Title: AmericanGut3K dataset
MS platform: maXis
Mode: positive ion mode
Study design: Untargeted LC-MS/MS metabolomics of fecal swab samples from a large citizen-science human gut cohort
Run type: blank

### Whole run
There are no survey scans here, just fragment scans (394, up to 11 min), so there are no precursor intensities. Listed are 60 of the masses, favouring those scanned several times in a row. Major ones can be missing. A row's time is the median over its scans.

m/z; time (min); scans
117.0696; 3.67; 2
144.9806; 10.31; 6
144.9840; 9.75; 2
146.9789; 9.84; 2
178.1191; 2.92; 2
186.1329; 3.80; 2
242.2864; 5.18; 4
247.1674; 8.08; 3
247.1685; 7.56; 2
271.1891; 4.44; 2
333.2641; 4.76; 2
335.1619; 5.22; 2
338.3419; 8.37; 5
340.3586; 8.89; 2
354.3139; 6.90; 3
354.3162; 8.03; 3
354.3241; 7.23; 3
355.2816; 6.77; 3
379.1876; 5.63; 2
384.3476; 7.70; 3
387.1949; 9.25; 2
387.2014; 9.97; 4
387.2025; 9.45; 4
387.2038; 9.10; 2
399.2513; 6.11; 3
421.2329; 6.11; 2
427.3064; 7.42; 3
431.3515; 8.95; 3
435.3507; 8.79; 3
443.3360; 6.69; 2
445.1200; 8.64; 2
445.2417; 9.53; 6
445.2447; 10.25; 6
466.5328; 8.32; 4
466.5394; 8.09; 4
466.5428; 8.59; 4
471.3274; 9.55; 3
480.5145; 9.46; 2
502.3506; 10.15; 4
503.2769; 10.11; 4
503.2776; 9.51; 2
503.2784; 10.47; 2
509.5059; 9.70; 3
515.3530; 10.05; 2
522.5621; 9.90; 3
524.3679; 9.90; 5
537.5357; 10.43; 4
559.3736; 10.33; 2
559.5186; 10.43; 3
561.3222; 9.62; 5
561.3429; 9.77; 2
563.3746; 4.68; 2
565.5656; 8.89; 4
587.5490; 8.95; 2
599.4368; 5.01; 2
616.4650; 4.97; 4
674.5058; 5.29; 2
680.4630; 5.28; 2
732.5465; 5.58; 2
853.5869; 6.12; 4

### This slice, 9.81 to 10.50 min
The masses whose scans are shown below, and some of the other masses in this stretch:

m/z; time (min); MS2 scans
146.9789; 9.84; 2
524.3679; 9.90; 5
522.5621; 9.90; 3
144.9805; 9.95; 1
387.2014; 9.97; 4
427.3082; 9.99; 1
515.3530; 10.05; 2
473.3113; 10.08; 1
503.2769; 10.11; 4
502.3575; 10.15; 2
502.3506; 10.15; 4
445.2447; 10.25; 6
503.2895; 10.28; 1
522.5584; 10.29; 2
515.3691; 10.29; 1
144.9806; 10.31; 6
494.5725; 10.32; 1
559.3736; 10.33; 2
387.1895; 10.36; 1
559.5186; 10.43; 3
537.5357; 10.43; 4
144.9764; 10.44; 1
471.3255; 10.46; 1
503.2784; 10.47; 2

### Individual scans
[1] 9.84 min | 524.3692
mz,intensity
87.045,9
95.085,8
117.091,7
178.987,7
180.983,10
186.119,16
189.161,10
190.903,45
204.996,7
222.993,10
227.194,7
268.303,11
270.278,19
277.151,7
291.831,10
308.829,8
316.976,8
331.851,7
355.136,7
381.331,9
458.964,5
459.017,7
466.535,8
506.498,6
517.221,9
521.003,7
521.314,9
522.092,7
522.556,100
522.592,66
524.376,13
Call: Low-mass fragments fit 117.091 C6H13O2+, 95.085 C7H11+, 87.045 C4H7O2+. No formula scored well. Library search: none.

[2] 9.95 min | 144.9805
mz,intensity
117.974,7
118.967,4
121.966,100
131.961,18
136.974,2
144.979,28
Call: Best ion formula, uncertain: C2H7ClO3P+. A better scan would help confirm this. Some main peaks are unassigned, so the spectrum may be mixed.

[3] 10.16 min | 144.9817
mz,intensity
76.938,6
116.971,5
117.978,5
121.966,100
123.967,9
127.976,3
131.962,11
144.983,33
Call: Reads as inorganic or metal-containing ion.

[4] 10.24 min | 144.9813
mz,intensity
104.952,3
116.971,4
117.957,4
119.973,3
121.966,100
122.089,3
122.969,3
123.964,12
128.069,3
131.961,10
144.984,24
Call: Reads as inorganic or metal-containing ion.

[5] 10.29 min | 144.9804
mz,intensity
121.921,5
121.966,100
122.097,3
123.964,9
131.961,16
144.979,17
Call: Reads as inorganic or metal-containing ion.

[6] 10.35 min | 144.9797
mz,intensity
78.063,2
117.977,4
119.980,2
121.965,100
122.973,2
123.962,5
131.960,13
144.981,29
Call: Reads as inorganic or metal-containing ion.

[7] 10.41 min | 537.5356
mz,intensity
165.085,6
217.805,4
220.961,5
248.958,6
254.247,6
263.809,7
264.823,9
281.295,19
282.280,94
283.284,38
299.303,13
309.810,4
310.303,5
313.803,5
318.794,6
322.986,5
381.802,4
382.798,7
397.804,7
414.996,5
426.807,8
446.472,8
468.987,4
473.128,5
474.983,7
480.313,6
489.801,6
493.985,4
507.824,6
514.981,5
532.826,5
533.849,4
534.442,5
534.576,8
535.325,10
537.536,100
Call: Ion C34H69N2O2+, likely [M+H]+ of C34H68N2O2; structure open.
Structure candidates for C34H68N2O2 [M+H]+, most likely first: N-[2-(hexadecanoylamino)ethyl]hexadecanamide, CCCCCCCCCCCCCCCC(=O)NCCNC(=O)CCCCCCCCCCCCCCC, p=0.31 | 2-hexyl-N-[2-(2-hexyldecanoylamino)ethyl]decanamide, CCCCCCCCC(CCCCCC)C(=O)NCCNC(=O)C(CCCCCC)CCCCCCCC, p=0.05 | none of these, p=0.64
Fragment ions: 537.536 C34H69N2O2+ (precursor) | 446.472 C31H60N+ (C3H9NO2 lost) | 299.303 C18H39N2O+ | 282.280 C18H36NO+ | 281.295 C18H37N2+ | 254.247 C16H32NO+

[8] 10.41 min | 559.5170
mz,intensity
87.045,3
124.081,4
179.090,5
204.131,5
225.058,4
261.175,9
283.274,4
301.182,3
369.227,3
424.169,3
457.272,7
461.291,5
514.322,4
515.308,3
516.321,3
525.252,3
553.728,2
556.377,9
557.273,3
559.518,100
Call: Elutes with scan 7, and together they fit one molecule, C34H68N2O2, as [M+H]+ there and [M+Na]+ here. That would make the ion C34H68N2NaO2+.

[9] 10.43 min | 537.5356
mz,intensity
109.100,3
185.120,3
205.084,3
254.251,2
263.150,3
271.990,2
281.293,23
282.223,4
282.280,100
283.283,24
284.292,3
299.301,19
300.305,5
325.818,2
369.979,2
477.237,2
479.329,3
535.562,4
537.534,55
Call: Ion C34H69N2O2+, likely [M+H]+ of C34H68N2O2; structure open. A better scan would help confirm this.
Structure candidates for C34H68N2O2 [M+H]+, most likely first: N-[2-(hexadecanoylamino)ethyl]hexadecanamide, CCCCCCCCCCCCCCCC(=O)NCCNC(=O)CCCCCCCCCCCCCCC, p=0.45 | none of these, p=0.55
Fragment ions: 537.534 C34H69N2O2+ (precursor) | 282.280 C18H36NO+

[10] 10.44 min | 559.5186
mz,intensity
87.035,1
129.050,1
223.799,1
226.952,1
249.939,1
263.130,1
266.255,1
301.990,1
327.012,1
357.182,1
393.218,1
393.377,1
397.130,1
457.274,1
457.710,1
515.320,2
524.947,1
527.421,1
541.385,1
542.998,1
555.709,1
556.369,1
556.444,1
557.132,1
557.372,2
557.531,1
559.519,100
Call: Comes out with scan 7, and the two masses fit one molecule, C34H68N2O2, as [M+H]+ there and [M+Na]+ here. So this ion is probably C34H68N2NaO2+.

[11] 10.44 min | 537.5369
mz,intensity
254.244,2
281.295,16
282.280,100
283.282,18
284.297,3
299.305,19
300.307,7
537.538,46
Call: Ion C34H69N2O2+, likely [M+H]+ of C34H68N2O2; structure open. A better scan would help confirm this.
Structure candidates for C34H68N2O2 [M+H]+, most likely first: N-[2-(hexadecanoylamino)ethyl]hexadecanamide, CCCCCCCCCCCCCCCC(=O)NCCNC(=O)CCCCCCCCCCCCCCC, p=0.45 | none of these, p=0.55
Fragment ions: 537.538 C34H69N2O2+ (precursor) | 299.305 C18H39N2O+ | 282.280 C18H36NO+ | 281.295 C18H37N2+

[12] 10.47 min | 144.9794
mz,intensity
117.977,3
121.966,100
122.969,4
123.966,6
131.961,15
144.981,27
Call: Reads as inorganic or metal-containing ion.

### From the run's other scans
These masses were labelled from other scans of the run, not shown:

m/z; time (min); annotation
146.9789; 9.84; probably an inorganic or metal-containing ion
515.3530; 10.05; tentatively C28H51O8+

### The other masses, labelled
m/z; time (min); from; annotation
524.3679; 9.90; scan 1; unlabelled
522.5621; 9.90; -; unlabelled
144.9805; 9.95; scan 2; tentatively C2H7ClO3P+ (the spectrum may be mixed)
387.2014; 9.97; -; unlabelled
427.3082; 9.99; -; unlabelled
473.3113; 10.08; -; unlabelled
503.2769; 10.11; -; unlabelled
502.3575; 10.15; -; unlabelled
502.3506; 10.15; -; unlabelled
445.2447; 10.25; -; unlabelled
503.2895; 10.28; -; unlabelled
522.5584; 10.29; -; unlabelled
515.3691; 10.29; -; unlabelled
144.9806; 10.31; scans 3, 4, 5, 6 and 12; probably an inorganic or metal-containing ion
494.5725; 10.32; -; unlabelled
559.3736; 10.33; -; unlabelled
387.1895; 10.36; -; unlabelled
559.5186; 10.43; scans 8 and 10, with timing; probably [M+Na]+ of the molecule that gives 537.5357 (C34H68N2O2)
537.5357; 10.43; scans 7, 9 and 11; probably C34H68N2O2 [M+H]+
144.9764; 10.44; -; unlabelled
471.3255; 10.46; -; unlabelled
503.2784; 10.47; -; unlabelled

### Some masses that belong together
- At 10.43 min, 2 masses probably come from one molecule, C34H68N2O2: 537.5357 [M+H]+ and 559.5186 [M+Na]+.